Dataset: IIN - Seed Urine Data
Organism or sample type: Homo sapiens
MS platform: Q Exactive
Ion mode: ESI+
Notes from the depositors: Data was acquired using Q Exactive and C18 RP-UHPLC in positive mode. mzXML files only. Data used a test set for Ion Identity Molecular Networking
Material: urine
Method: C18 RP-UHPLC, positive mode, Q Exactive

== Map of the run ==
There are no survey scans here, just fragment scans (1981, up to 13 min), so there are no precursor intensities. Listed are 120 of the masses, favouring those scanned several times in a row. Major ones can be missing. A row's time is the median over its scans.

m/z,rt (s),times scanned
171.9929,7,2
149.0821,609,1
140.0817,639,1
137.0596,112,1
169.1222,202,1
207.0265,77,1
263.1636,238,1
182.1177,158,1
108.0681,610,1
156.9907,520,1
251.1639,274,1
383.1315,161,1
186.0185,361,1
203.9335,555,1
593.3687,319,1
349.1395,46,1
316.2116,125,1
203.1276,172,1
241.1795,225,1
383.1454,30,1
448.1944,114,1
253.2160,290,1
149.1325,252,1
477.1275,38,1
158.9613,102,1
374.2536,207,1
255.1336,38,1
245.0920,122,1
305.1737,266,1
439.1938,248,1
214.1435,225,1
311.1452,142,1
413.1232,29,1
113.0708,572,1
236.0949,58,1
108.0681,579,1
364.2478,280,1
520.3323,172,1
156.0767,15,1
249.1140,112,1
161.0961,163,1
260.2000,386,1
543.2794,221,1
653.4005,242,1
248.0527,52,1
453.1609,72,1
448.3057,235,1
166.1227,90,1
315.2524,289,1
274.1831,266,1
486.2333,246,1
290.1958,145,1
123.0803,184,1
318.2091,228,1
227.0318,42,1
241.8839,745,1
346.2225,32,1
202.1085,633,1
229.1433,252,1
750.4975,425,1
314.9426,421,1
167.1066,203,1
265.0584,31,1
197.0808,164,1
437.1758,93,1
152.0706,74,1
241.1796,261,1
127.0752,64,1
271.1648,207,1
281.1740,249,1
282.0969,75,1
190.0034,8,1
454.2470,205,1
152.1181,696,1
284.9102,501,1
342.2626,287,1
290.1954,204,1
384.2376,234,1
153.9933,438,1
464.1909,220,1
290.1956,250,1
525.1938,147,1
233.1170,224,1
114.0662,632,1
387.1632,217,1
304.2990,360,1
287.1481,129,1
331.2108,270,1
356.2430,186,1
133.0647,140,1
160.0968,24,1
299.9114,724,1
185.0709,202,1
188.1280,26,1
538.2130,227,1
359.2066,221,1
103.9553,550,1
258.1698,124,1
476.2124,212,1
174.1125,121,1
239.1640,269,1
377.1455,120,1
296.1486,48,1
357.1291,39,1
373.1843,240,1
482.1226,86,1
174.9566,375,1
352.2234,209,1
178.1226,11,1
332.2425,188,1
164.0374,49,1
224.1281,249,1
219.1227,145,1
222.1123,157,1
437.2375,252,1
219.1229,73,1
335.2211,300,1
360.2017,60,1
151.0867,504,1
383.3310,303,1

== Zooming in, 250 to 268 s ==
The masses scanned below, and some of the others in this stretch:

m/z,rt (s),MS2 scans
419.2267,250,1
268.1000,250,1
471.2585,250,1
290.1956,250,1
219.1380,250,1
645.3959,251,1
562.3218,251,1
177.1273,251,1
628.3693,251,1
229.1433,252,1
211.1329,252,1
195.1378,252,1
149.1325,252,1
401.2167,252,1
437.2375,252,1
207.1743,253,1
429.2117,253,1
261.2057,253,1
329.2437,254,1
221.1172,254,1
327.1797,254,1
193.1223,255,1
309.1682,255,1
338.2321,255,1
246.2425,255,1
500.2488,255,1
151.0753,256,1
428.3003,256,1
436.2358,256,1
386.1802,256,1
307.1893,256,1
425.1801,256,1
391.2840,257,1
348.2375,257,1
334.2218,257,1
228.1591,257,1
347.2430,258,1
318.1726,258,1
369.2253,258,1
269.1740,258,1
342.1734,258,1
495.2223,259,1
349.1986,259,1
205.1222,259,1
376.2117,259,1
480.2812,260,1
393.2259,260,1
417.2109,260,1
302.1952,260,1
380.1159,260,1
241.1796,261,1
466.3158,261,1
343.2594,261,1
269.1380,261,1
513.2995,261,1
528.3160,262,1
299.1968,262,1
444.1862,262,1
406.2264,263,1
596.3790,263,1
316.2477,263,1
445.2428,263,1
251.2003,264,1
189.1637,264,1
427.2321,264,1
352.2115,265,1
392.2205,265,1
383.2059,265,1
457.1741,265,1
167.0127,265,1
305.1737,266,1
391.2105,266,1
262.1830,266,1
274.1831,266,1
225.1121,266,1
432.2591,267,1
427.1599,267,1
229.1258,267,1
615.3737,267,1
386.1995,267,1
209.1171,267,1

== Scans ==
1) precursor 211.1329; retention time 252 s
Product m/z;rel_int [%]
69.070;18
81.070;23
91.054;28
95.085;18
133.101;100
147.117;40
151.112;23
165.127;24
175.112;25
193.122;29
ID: [M+H]+, C12H18O3, CCC=CCC1C(=O)CCC1CC(=O)O, Jasmonic acid [level 2]. (Lipids and lipid-like molecules > Fatty Acyls).
Peak formulas, by exact mass: m/z 193.122 C12H17O2+ loss of H2O; m/z 175.112 C12H15O+ loss of 2 H2O; m/z 165.127 C11H17O+ loss of CH2O2; m/z 151.112 C10H15O+ (piece *C1CCC(=O)C1CC=CCC); m/z 147.117 C11H15+ loss of CH2O2 + H2O; m/z 133.101 C10H13+ loss of C2H6O3; m/z 95.085 C7H11+; m/z 91.054 C7H7+; m/z 81.070 C6H9+; m/z 69.070 C5H9+ (piece *CC=CCC)

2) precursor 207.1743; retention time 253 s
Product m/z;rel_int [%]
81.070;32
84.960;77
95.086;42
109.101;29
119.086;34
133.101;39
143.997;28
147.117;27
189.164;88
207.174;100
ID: C14H23O+; most likely C14H22O as [M+H]+. No structure assigned.
Peak formulas, by exact mass: m/z 207.174 precursor; m/z 189.164 C14H21+ loss of H2O; m/z 147.117 C11H15+ loss of C3H8O; m/z 133.101 C10H13+ loss of C4H10O; m/z 119.086 C9H11+ loss of C5H12O; m/z 109.101 C8H13+ loss of C6H10O; m/z 95.086 C7H11+; m/z 81.070 C6H9+

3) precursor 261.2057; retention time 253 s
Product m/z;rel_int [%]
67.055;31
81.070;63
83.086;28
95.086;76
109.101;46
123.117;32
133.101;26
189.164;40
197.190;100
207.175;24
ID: C14H29O4+; most likely C14H28O4 as [M+H]+. No structure assigned.
Peak formulas, by exact mass: m/z 207.175 C14H23O+ loss of 3 H2O; m/z 197.190 C13H25O+ loss of CH2O2 + H2O; m/z 189.164 C14H21+; m/z 133.101 C10H13+; m/z 123.117 C9H15+; m/z 109.101 C8H13+; m/z 95.086 C7H11+; m/z 83.086 C6H11+; m/z 81.070 C6H9+; m/z 67.055 C5H7+
Structure candidates for C14H28O4 [M+H]+, most likely first: 2,14-dihydroxytetradecanoic acid, O=C(O)C(O)CCCCCCCCCCCCO (0.43); none of these (0.57)

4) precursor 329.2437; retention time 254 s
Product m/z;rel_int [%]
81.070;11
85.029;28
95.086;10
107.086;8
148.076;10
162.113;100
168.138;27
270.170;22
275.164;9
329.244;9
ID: Tentative composition C17H33N2O4+.
Peak formulas, by exact mass: m/z 329.244 precursor; m/z 270.170 C14H24NO4+ loss of C3H9N; m/z 168.138 C10H18NO+; m/z 162.113 C7H16NO3+; m/z 148.076 C9H10NO+; m/z 107.086 C8H11+; m/z 95.086 C7H11+; m/z 85.029 C4H5O2+; m/z 81.070 C6H9+
Structure candidates for C17H32N2O4 [M+H]+, most likely first: C[N+](C)(C)CC(CC(=O)[O-])OC(=O)CC1(CCN)CCCCC1 (in silico) (0.09); CCCCCCCC(=N)CC(=O)OC(CC(=O)[O-])C[N+](C)(C)C (in silico) (0.05); none of these (0.86)

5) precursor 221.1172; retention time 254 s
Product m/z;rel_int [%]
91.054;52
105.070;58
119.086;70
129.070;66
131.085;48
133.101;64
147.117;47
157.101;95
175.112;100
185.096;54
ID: Ion formula C13H17O3+; adduct and structure open.
Peak formulas, by exact mass: m/z 185.096 C13H13O+ loss of 2 H2O; m/z 175.112 C12H15O+ loss of CH2O2; m/z 157.101 C12H13+ loss of CH2O2 + H2O; m/z 147.117 C11H15+ loss of C2H2O3; m/z 133.101 C10H13+ loss of C3H4O3; m/z 131.085 C10H11+ loss of C3H6O3; m/z 129.070 C10H9+ loss of C3H8O3; m/z 119.086 C9H11+; m/z 105.070 C8H9+; m/z 91.054 C7H7+

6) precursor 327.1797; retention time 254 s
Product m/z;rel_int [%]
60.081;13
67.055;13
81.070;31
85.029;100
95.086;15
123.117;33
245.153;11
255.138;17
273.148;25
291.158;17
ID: C17H27O6+; most likely C17H26O6 as [M+H]+. No structure assigned.
Peak formulas, by exact mass: m/z 291.158 C17H23O4+ loss of 2 H2O; m/z 273.148 C17H21O3+ loss of 3 H2O; m/z 255.138 C17H19O2+; m/z 245.153 C16H21O2+; m/z 123.117 C9H15+; m/z 95.086 C7H11+; m/z 85.029 C4H5O2+; m/z 81.070 C6H9+; m/z 67.055 C5H7+

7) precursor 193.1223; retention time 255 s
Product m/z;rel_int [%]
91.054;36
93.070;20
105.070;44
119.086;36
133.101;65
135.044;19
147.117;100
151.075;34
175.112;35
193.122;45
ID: Comes out with scan 1, and together they fit one molecule, C12H18O3, as [M+H]+ there and [M+H-H2O]+ here. That would make the ion C12H17O2+.
Peak formulas, by exact mass: m/z 193.122 precursor; m/z 175.112 C12H15O+ loss of H2O; m/z 151.075 C9H11O2+ loss of C3H6; m/z 147.117 C11H15+ loss of CH2O2; m/z 135.044 C8H7O2+ loss of C4H10; m/z 133.101 C10H13+ loss of C2H4O2; m/z 119.086 C9H11+ loss of C3H6O2; m/z 105.070 C8H9+ loss of C4H8O2; m/z 93.070 C7H9+; m/z 91.054 C7H7+

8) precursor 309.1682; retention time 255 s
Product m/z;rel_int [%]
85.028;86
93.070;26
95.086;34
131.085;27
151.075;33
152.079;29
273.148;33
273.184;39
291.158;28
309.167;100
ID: Appears at about the same time as scan 6, and the two masses fit one molecule, C17H26O6, as [M+H]+ there and [M+H-H2O]+ here. From this scan alone: Mass differences fit H2O to 291.158, 2 H2O to 273.148. Small ions: 131.085 C10H11+, 95.086 C7H11+, 93.070 C7H9+, 85.028 C4H5O2+.

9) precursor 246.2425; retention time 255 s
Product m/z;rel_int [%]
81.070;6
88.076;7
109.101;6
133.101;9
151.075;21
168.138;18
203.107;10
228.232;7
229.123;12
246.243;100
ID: Tentative composition C14H32NO2+.

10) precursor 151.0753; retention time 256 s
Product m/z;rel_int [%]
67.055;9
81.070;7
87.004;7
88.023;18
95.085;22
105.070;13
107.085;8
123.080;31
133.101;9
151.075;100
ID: Ion formula C9H11O2+; adduct and structure open.
Peak formulas, by exact mass: m/z 151.075 precursor; m/z 123.080 C8H11O+ loss of CO; m/z 107.085 C8H11+ loss of CO2; m/z 105.070 C8H9+ loss of CH2O2; m/z 95.085 C7H11+ loss of C2O2; m/z 81.070 C6H9+ loss of C3H2O2; m/z 67.055 C5H7+ loss of C4H4O2

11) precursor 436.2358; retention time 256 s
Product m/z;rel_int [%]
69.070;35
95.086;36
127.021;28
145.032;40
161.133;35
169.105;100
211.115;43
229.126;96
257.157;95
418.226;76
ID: Mass differences fit H2O to 418.226. Candidate ion formulas, none certain: C20H38NO7S+, score 0.63. Top candidate: [M+H]+ of C20H37NO7S. Under C20H38NO7S+: assigned ions: 418.226 C20H36NO6S+, 257.157 C14H25O2S+, 229.126 C12H21O2S+, 211.115 C12H19OS+, 169.105 C10H17S+, 161.133 C12H17+, 145.032 C6H9O2S+, 127.021 C6H7OS+, 95.086 C7H11+, 69.070 C5H9+.

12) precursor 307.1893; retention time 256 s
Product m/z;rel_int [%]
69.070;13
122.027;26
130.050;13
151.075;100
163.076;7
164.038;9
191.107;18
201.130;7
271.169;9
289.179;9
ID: C18H27O4+; most likely C18H26O4 as [M+H]+. No structure assigned.
Peak formulas, by exact mass: m/z 289.179 C18H25O3+ loss of H2O; m/z 271.169 C18H23O2+ loss of 2 H2O; m/z 191.107 C12H15O2+; m/z 163.076 C10H11O2+; m/z 151.075 C9H11O2+; m/z 69.070 C5H9+
Structure candidates for C18H26O4 [M+H]+, most likely first: 5'-Carboxy-gamma-chromanol, Cc1c(O)cc2c(c1C)OC(C)(CCCC(C)C(=O)O)CC2 (0.43); none of these (0.57)

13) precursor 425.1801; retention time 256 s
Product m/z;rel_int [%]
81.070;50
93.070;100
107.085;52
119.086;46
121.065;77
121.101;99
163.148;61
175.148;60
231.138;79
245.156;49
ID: Tentative composition C21H29O9+.
Peak formulas, by exact mass: m/z 231.138 C15H19O2+; m/z 175.148 C13H19+; m/z 163.148 C12H19+; m/z 121.101 C9H13+; m/z 121.065 C8H9O+; m/z 119.086 C9H11+; m/z 107.085 C8H11+; m/z 93.070 C7H9+; m/z 81.070 C6H9+

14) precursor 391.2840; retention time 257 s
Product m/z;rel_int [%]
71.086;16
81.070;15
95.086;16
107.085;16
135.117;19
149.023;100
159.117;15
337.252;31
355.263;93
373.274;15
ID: Ion formula C24H39O4+; adduct and structure open. Likely class: Steroids and steroid derivatives.
Peak formulas, by exact mass: m/z 373.274 C24H37O3+ loss of H2O; m/z 355.263 C24H35O2+ loss of 2 H2O; m/z 337.252 C24H33O+ loss of 3 H2O; m/z 159.117 C12H15+; m/z 149.023 C8H5O3+; m/z 135.117 C10H15+; m/z 107.085 C8H11+; m/z 95.086 C7H11+; m/z 81.070 C6H9+; m/z 71.086 C5H11+

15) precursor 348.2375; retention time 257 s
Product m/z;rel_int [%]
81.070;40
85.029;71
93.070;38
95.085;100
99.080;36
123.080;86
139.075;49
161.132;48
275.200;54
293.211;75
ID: C17H34NO6+; most likely C17H30O6 as [M+NH4]+. No structure assigned.
Peak formulas, by exact mass: m/z 161.132 C12H17+; m/z 139.075 C8H11O2+; m/z 123.080 C8H11O+; m/z 99.080 C6H11O+; m/z 95.085 C7H11+; m/z 93.070 C7H9+; m/z 85.029 C4H5O2+; m/z 81.070 C6H9+

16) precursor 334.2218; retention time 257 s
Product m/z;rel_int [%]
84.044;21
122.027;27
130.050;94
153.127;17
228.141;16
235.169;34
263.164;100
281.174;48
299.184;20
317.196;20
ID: Tentative composition C16H32NO6+. The call may need more than this one scan.
Peak formulas, by exact mass: m/z 317.196 C16H29O6+ loss of NH3; m/z 281.174 C16H25O4+ loss of 2 H2O + NH3; m/z 263.164 C16H23O3+; m/z 235.169 C15H23O2+; m/z 153.127 C10H17O+

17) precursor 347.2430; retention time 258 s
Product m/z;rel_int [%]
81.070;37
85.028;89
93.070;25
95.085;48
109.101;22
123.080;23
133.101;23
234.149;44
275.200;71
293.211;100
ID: C18H35O6+; most likely C18H34O6 as [M+H]+. No structure assigned. Likely class: Fatty Acyls.
Peak formulas, by exact mass: m/z 293.211 C18H29O3+ loss of 3 H2O; m/z 275.200 C18H27O2+; m/z 133.101 C10H13+; m/z 123.080 C8H11O+; m/z 109.101 C8H13+; m/z 95.085 C7H11+; m/z 93.070 C7H9+; m/z 85.028 C4H5O2+; m/z 81.070 C6H9+

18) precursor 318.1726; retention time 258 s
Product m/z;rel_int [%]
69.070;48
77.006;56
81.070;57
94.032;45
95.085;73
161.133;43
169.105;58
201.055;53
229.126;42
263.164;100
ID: Ion formula C15H28NO4S+; adduct and structure open. Likely class: Carboxylic acids and derivatives. A better scan would help confirm this.
Peak formulas, by exact mass: m/z 229.126 C12H21O2S+ loss of C3H7NO2; m/z 169.105 C10H17S+; m/z 161.133 C12H17+; m/z 95.085 C7H11+; m/z 94.032 C2H8NOS+; m/z 81.070 C6H9+; m/z 77.006 C2H5OS+; m/z 69.070 C5H9+

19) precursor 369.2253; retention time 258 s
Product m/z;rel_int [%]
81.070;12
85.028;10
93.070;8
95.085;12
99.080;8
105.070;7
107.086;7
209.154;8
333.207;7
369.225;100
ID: Appears at about the same time as scan 17, and the two masses fit one molecule, C18H34O6, as [M+H]+ there and [M+Na]+ here. Tentatively the lipid FA 18:1;O4 (C18H34O6, [M+Na]+). This ion alone may not settle the call.
Peak formulas, by exact mass: m/z 369.225 precursor; m/z 209.154 C13H21O2+; m/z 107.086 C8H11+; m/z 105.070 C8H9+; m/z 99.080 C6H11O+; m/z 95.085 C7H11+; m/z 93.070 C7H9+; m/z 85.028 C4H5O2+; m/z 81.070 C6H9+

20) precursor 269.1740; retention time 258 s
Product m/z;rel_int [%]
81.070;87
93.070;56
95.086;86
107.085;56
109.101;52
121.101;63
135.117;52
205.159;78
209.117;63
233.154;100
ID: Ion formula C15H25O4+; adduct and structure open.
Peak formulas, by exact mass: m/z 233.154 C15H21O2+ loss of 2 H2O; m/z 209.117 C12H17O3+ loss of C3H8O; m/z 205.159 C14H21O+ loss of CH2O2 + H2O; m/z 135.117 C10H15+; m/z 121.101 C9H13+; m/z 109.101 C8H13+; m/z 107.085 C8H11+; m/z 95.086 C7H11+; m/z 93.070 C7H9+; m/z 81.070 C6H9+

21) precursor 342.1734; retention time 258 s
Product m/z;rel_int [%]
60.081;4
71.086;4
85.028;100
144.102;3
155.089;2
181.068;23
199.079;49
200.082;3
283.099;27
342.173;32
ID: Tentative composition C17H28NO4S+. A better scan would help confirm this.
Peak formulas, by exact mass: m/z 342.173 precursor; m/z 283.099 C14H19O4S+ loss of C3H9N; m/z 199.079 C10H15O2S+; m/z 181.068 C10H13OS+; m/z 85.028 C4H5O2+; m/z 60.081 C3H10N+

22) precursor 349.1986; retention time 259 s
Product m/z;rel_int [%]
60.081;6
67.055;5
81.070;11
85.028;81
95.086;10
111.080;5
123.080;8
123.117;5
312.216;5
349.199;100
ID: Tentative composition C18H30NaO5+. This ion alone may not settle the call.
Peak formulas, by exact mass: m/z 349.199 precursor; m/z 123.117 C9H15+; m/z 123.080 C8H11O+; m/z 111.080 C7H11O+; m/z 95.086 C7H11+; m/z 85.028 C4H5O2+; m/z 81.070 C6H9+; m/z 67.055 C5H7+

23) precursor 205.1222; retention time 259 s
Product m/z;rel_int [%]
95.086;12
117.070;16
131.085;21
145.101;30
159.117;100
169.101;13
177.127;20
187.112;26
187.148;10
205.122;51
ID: Ion formula C13H17O2+; adduct and structure open.
Peak formulas, by exact mass: m/z 205.122 precursor; m/z 187.112 C13H15O+ loss of H2O; m/z 177.127 C12H17O+ loss of CO; m/z 169.101 C13H13+ loss of 2 H2O; m/z 159.117 C12H15+ loss of CH2O2; m/z 145.101 C11H13+ loss of C2H4O2; m/z 131.085 C10H11+ loss of C3H6O2; m/z 117.070 C9H9+ loss of C4H8O2; m/z 95.086 C7H11+

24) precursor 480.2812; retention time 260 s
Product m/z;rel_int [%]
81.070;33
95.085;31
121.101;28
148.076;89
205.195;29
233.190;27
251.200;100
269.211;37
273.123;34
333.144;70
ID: Tentative composition C22H42NO10+. A better scan would help confirm this.
Peak formulas, by exact mass: m/z 269.211 C16H29O3+; m/z 251.200 C16H27O2+; m/z 233.190 C16H25O+; m/z 205.195 C15H25+; m/z 121.101 C9H13+; m/z 95.085 C7H11+; m/z 81.070 C6H9+

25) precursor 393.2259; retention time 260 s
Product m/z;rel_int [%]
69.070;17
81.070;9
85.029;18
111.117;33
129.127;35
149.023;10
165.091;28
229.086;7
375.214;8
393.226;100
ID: Tentative composition C20H34NaO6+. This ion alone may not settle the call.
Peak formulas, by exact mass: m/z 393.226 precursor; m/z 375.214 C20H32NaO5+ loss of H2O; m/z 165.091 C10H13O2+; m/z 149.023 C8H5O3+; m/z 129.127 C8H17O+; m/z 111.117 C8H15+; m/z 85.029 C4H5O2+; m/z 81.070 C6H9+; m/z 69.070 C5H9+

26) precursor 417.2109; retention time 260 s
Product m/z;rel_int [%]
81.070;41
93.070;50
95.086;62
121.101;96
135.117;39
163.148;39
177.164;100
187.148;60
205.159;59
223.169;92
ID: Tentative composition C20H33O9+.
Peak formulas, by exact mass: m/z 223.169 C14H23O2+; m/z 205.159 C14H21O+; m/z 187.148 C14H19+; m/z 177.164 C13H21+; m/z 163.148 C12H19+; m/z 135.117 C10H15+; m/z 121.101 C9H13+; m/z 95.086 C7H11+; m/z 93.070 C7H9+; m/z 81.070 C6H9+

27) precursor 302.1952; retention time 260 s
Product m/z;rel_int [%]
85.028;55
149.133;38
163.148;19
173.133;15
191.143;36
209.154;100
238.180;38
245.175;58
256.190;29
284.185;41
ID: Lipid: CAR 8:1;O (C15H27NO5, [M+H]+).
Peak formulas, by exact mass: m/z 284.185 C15H26NO4+ loss of H2O; m/z 256.190 C14H26NO3+ loss of CH2O2; m/z 245.175 C13H25O4+ loss of C2H3NO; m/z 238.180 C14H24NO2+ loss of CH2O2 + H2O; m/z 209.154 C13H21O2+ loss of C2H7NO3; m/z 191.143 C13H19O+; m/z 173.133 C13H17+; m/z 163.148 C12H19+; m/z 149.133 C11H17+; m/z 85.028 C4H5O2+

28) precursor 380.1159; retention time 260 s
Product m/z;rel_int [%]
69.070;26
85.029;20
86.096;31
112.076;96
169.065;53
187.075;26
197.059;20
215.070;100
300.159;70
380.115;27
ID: Tentative composition C18H22NO6S+.
Peak formulas, by exact mass: m/z 380.115 precursor; m/z 300.159 C18H22NO3+ loss of SO3; m/z 215.070 C13H11O3+; m/z 197.059 C13H9O2+; m/z 187.075 C12H11O2+; m/z 169.065 C12H9O+; m/z 112.076 C6H10NO+; m/z 86.096 C5H12N+; m/z 85.029 C4H5O2+; m/z 69.070 C5H9+
Structure candidates for C18H21NO6S [M+H]+, most likely first: O=C(C=CC=CC=Cc1ccc(OS(=O)(=O)O)c(O)c1)N1CCCCC1 (in silico) (0.05); O=C(C=CC=CC=Cc1ccc(O)c(OS(=O)(=O)O)c1)N1CCCCC1 (in silico) (0.05); none of these (0.90)

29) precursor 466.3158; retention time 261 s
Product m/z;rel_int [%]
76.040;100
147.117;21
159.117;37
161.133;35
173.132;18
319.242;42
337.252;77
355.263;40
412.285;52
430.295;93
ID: Tentatively glycohyocholic acid, CC(CCC(=O)NCC(=O)O)C1CCC2C3C(O)C(O)C4CC(O)CCC4(C)C3CCC12C (C26H43NO6, [M+H]+). Likely class: Steroids and steroid derivatives.
Peak formulas, by exact mass: m/z 430.295 C26H40NO4+ loss of 2 H2O; m/z 412.285 C26H38NO3+ loss of 3 H2O; m/z 355.263 C24H35O2+; m/z 337.252 C24H33O+; m/z 319.242 C24H31+; m/z 173.132 C13H17+; m/z 161.133 C12H17+; m/z 159.117 C12H15+; m/z 147.117 C11H15+; m/z 76.040 C2H6NO2+
Structure candidates for C26H43NO6 [M+H]+, most likely first: glycohyocholic acid, CC(CCC(=O)NCC(=O)O)C1CCC2C3C(O)C(O)C4CC(O)CCC4(C)C3CCC12C (0.68); none of these (0.32)

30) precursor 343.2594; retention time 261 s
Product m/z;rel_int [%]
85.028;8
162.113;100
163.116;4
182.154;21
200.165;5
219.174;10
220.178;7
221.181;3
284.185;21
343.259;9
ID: Tentative composition C18H35N2O4+.
Peak formulas, by exact mass: m/z 343.259 precursor; m/z 284.185 C15H26NO4+ loss of C3H9N; m/z 219.174 C15H23O+; m/z 200.165 C11H22NO2+; m/z 182.154 C11H20NO+; m/z 162.113 C7H16NO3+; m/z 85.028 C4H5O2+

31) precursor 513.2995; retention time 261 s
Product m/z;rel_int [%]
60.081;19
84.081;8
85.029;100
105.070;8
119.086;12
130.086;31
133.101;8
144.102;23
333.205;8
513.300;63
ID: Candidate ion formulas, none certain: C26H45N2O6S+, score 0.52. Under C26H45N2O6S+: peaks explained: 333.205 C20H29O4+, 144.102 C7H14NO2+, 133.101 C10H13+, 130.086 C6H12NO2+, 119.086 C9H11+, 105.070 C8H9+, 85.029 C4H5O2+, 84.081 C5H10N+, 60.081 C3H10N+.

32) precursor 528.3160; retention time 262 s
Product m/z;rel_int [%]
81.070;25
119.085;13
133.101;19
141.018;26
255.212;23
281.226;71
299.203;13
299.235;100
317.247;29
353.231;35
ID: C27H46NO9+; most likely C27H42O9 as [M+NH4]+. No structure assigned. Likely class: Steroids and steroid derivatives.
Peak formulas, by exact mass: m/z 353.231 C20H33O5+; m/z 317.247 C21H33O2+; m/z 281.226 C21H29+; m/z 255.212 C19H27+; m/z 141.018 C6H5O4+; m/z 133.101 C10H13+; m/z 119.085 C9H11+; m/z 81.070 C6H9+

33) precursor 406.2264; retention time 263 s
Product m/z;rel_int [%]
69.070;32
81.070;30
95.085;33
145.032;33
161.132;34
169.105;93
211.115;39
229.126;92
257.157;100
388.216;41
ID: Mass differences fit H2O to 388.216. Small ions: 161.132 C12H17+, 95.085 C7H11+, 81.070 C6H9+, 69.070 C5H9+.

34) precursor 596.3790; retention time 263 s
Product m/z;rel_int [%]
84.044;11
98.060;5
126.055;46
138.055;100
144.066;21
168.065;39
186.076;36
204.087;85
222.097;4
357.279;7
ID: [M+H]+ of C32H53NO9; a weak lead is CC(=O)NC1C(OC2CC3C4CCC(C(C)CCC(=O)O)C4(C)CCC3C3(C)CCC(O)CC23)OC(CO)C(O)C1O or something close to it. Likely class: Steroids and steroid derivatives.
Peak formulas, by exact mass: m/z 357.279 C24H37O2+; m/z 204.087 C8H14NO5+; m/z 186.076 C8H12NO4+; m/z 168.065 C8H10NO3+; m/z 144.066 C6H10NO3+; m/z 138.055 C7H8NO2+; m/z 126.055 C6H8NO2+; m/z 98.060 C5H8NO+; m/z 84.044 C4H6NO+
Structure candidates for C32H53NO9 [M+H]+, most likely first: CC(=O)NC1C(OC2CC3C4CCC(C(C)CCC(=O)O)C4(C)CCC3C3(C)CCC(O)CC23)OC(CO)C(O)C1O (0.11); CC(=O)NC1C(OC2CCC3(C)C(C2)CC(O)C2C3CCC3(C)C(C(C)CCC(=O)O)CCC23)OC(CO)C(O)C1O (0.08); CC(=O)NC1C(OC2CC3CC(O)CCC3(C)C3CCC4(C)C(C(C)CCC(=O)O)CCC4C23)OC(CO)C(O)C1O (0.05); CC(=O)NC1C(OC2CCC3(C)C(CCC4C3CC(O)C3(C)C(C(C)CCC(=O)O)CCC43)C2)OC(CO)C(O)C1O (0.05); CC(=O)NC1C(OC2CCC3(C)C(C2)C(O)CC2C4CCC(C(C)CCC(=O)O)C4(C)CCC23)OC(CO)C(O)C1O (0.04); none of these (0.67)

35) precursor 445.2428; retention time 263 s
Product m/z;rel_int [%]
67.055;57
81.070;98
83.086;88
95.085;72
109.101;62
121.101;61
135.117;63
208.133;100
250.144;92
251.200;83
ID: Ion formula C22H37O9+; adduct and structure open.
Peak formulas, by exact mass: m/z 251.200 C16H27O2+; m/z 135.117 C10H15+; m/z 121.101 C9H13+; m/z 109.101 C8H13+; m/z 95.085 C7H11+; m/z 83.086 C6H11+; m/z 81.070 C6H9+; m/z 67.055 C5H7+

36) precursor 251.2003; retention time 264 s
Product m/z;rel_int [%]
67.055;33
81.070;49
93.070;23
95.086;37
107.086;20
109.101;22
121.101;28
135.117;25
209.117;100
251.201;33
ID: Ion formula C16H27O2+; adduct and structure open.
Peak formulas, by exact mass: m/z 251.201 precursor; m/z 135.117 C10H15+; m/z 121.101 C9H13+; m/z 109.101 C8H13+; m/z 107.086 C8H11+; m/z 95.086 C7H11+; m/z 93.070 C7H9+; m/z 81.070 C6H9+; m/z 67.055 C5H7+

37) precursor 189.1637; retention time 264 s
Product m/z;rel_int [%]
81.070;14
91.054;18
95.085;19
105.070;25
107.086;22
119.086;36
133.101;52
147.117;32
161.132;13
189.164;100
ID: Ion formula C14H21+; adduct and structure open. Possibly formed in the source.
Peak formulas, by exact mass: m/z 189.164 precursor; m/z 161.132 C12H17+ loss of C2H4; m/z 147.117 C11H15+ loss of C3H6; m/z 133.101 C10H13+ loss of C4H8; m/z 119.086 C9H11+ loss of C5H10; m/z 107.086 C8H11+ loss of C6H10; m/z 105.070 C8H9+ loss of C6H12; m/z 95.085 C7H11+ loss of C7H10; m/z 91.054 C7H7+ loss of C7H14; m/z 81.070 C6H9+

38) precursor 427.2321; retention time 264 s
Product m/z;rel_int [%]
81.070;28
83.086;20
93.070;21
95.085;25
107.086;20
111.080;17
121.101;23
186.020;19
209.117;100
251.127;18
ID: Tentative composition C22H35O8+.
Peak formulas, by exact mass: m/z 209.117 C12H17O3+; m/z 121.101 C9H13+; m/z 111.080 C7H11O+; m/z 107.086 C8H11+; m/z 95.085 C7H11+; m/z 93.070 C7H9+; m/z 83.086 C6H11+; m/z 81.070 C6H9+

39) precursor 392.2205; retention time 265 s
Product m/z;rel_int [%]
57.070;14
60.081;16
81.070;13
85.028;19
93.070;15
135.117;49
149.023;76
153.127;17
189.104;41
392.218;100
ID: Tentative composition C23H31NNaO3+. A better scan would help confirm this.
Peak formulas, by exact mass: m/z 392.218 precursor; m/z 153.127 C10H17O+; m/z 149.023 C8H5O3+; m/z 135.117 C10H15+; m/z 93.070 C7H9+; m/z 85.028 C4H5O2+; m/z 81.070 C6H9+; m/z 60.081 C3H10N+; m/z 57.070 C4H9+
Structure candidates for C23H31NO3 [M+Na]+, most likely first: O=C(C=CC=CCCCCCCc1ccc2c(c1)OCO2)N1CCCCC1 (0.15); none of these (0.85)

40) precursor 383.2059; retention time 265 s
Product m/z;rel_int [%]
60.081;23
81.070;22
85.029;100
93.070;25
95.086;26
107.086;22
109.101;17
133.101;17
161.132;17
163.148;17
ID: Tentative composition C20H31O7+.
Peak formulas, by exact mass: m/z 163.148 C12H19+; m/z 161.132 C12H17+; m/z 133.101 C10H13+; m/z 109.101 C8H13+; m/z 107.086 C8H11+; m/z 95.086 C7H11+; m/z 93.070 C7H9+; m/z 85.029 C4H5O2+; m/z 81.070 C6H9+

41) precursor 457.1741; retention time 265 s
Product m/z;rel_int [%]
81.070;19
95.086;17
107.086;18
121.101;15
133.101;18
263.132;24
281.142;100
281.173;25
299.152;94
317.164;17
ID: Mass differences fit C6H8O6 to 281.142. Small ions: 133.101 C10H13+, 121.101 C9H13+, 107.086 C8H11+, 95.086 C7H11+, 81.070 C6H9+.

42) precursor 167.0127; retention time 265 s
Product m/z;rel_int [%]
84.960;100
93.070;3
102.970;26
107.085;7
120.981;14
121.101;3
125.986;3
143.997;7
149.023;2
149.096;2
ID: Reads as inorganic or metal-containing ion.

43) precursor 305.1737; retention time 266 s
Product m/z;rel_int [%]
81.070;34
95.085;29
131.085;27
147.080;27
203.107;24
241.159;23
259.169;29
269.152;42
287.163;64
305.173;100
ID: Ion formula C18H25O4+; adduct and structure open.
Peak formulas, by exact mass: m/z 305.173 precursor; m/z 287.163 C18H23O3+ loss of H2O; m/z 259.169 C17H23O2+ loss of CH2O2; m/z 241.159 C17H21O+ loss of CH2O2 + H2O; m/z 203.107 C13H15O2+; m/z 147.080 C10H11O+; m/z 131.085 C10H11+; m/z 95.085 C7H11+; m/z 81.070 C6H9+

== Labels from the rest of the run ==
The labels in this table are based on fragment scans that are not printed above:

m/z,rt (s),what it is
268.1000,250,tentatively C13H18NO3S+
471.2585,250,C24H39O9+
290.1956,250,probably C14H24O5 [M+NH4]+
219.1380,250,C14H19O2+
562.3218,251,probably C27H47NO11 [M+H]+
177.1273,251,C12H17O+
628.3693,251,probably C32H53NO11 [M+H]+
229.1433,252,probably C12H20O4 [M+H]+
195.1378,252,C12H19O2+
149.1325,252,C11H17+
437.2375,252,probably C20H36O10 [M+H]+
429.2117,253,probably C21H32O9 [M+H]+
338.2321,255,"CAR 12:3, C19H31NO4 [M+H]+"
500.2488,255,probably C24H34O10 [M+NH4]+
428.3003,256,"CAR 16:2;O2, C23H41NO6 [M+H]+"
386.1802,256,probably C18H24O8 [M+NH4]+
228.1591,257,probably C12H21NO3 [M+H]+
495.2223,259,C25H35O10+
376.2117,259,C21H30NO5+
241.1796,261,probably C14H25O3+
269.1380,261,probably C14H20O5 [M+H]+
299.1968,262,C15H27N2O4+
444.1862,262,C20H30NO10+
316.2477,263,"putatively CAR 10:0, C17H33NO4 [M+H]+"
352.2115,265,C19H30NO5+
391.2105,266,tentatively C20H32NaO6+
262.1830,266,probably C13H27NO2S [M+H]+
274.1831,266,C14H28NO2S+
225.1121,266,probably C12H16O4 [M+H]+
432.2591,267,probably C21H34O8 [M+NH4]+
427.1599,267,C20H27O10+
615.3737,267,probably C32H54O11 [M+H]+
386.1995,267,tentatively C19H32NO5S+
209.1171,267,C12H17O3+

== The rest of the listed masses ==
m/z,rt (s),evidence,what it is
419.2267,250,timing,probably [M+H-H2O]+ of the molecule that gives 437.2375 (C20H36O10)
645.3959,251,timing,probably [M+NH4]+ of the molecule that gives 628.3693 (C32H53NO11)
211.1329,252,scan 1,"putatively Jasmonic acid, C12H18O3 [M+H]+"
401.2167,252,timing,probably [M+H-2H2O]+ of the molecule that gives 437.2375 (C20H36O10)
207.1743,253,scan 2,probably C14H22O [M+H]+
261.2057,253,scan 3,probably C14H28O4 [M+H]+
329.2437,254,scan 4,tentatively C17H33N2O4+
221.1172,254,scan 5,C13H17O3+
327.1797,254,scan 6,probably C17H26O6 [M+H]+
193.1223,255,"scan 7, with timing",probably [M+H-H2O]+ of the molecule that gives 211.1329 (putatively Jasmonic acid)
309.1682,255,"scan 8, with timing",probably [M+H-H2O]+ of the molecule that gives 327.1797 (C17H26O6)
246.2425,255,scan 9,tentatively C14H32NO2+
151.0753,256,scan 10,C9H11O2+
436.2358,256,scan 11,unlabelled
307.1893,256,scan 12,probably C18H26O4 [M+H]+
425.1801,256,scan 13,tentatively C21H29O9+
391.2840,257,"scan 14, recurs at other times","C24H39O4+ (perhaps background, or a peak's tail)"
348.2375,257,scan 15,probably C17H30O6 [M+NH4]+
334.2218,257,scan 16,tentatively C16H32NO6+
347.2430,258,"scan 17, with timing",probably [M+H]+ of the molecule that gives 369.2253 (tentatively FA 18:1;O4)
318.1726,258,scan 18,probably C15H28NO4S+
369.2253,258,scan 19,"tentatively FA 18:1;O4, C18H34O6 [M+Na]+"
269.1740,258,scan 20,C15H25O4+
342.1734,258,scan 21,tentatively C17H28NO4S+
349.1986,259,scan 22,tentatively C18H30NaO5+
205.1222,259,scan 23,C13H17O2+
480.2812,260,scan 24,tentatively C22H42NO10+
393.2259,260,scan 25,tentatively C20H34NaO6+
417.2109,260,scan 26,tentatively C20H33O9+
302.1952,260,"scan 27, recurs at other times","CAR 8:1;O, C15H27NO5 [M+H]+ (perhaps background, or a peak's tail)"
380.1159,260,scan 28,tentatively C18H22NO6S+
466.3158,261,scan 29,"tentatively glycohyocholic acid, C26H43NO6 [M+H]+"
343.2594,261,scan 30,tentatively C18H35N2O4+
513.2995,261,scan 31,unlabelled
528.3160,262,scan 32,probably C27H42O9 [M+NH4]+
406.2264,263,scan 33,unlabelled
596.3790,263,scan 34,"tentatively CC(=O)NC1C(OC2CC3C4CCC(C(C)CCC(=O)O)C4(C)CCC3C3(C)CCC(O)CC23)OC(CO)C(O)C1O or an isomer, C32H53NO9 [M+H]+"
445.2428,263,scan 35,C22H37O9+
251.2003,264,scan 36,C16H27O2+
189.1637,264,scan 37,C14H21+
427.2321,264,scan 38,tentatively C22H35O8+
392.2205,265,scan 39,tentatively C23H31NNaO3+
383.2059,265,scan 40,tentatively C20H31O7+
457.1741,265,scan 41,unlabelled
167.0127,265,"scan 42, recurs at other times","probably an inorganic or metal-containing ion (perhaps background, or a peak's tail)"
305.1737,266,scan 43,C18H25O4+
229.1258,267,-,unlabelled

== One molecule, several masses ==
- At 251 s, 2 masses probably come from one molecule, C32H53NO11: 628.3693 [M+H]+ and 645.3959 [M+NH4]+.
- At 252 s, 2 masses probably come from one molecule, putatively Jasmonic acid (C12H18O3): 211.1329 [M+H]+ and 193.1223 [M+H-H2O]+.
- At 252 s, 3 masses probably come from one molecule, C20H36O10: 437.2375 [M+H]+, 419.2267 [M+H-H2O]+ and 401.2167 [M+H-2H2O]+.
- At 254 s, 2 masses probably come from one molecule, C17H26O6: 327.1797 [M+H]+ and 309.1682 [M+H-H2O]+.
- At 258 s, 2 masses probably come from one molecule, tentatively FA 18:1;O4 (C18H34O6): 369.2253 [M+Na]+ and 347.2430 [M+H]+.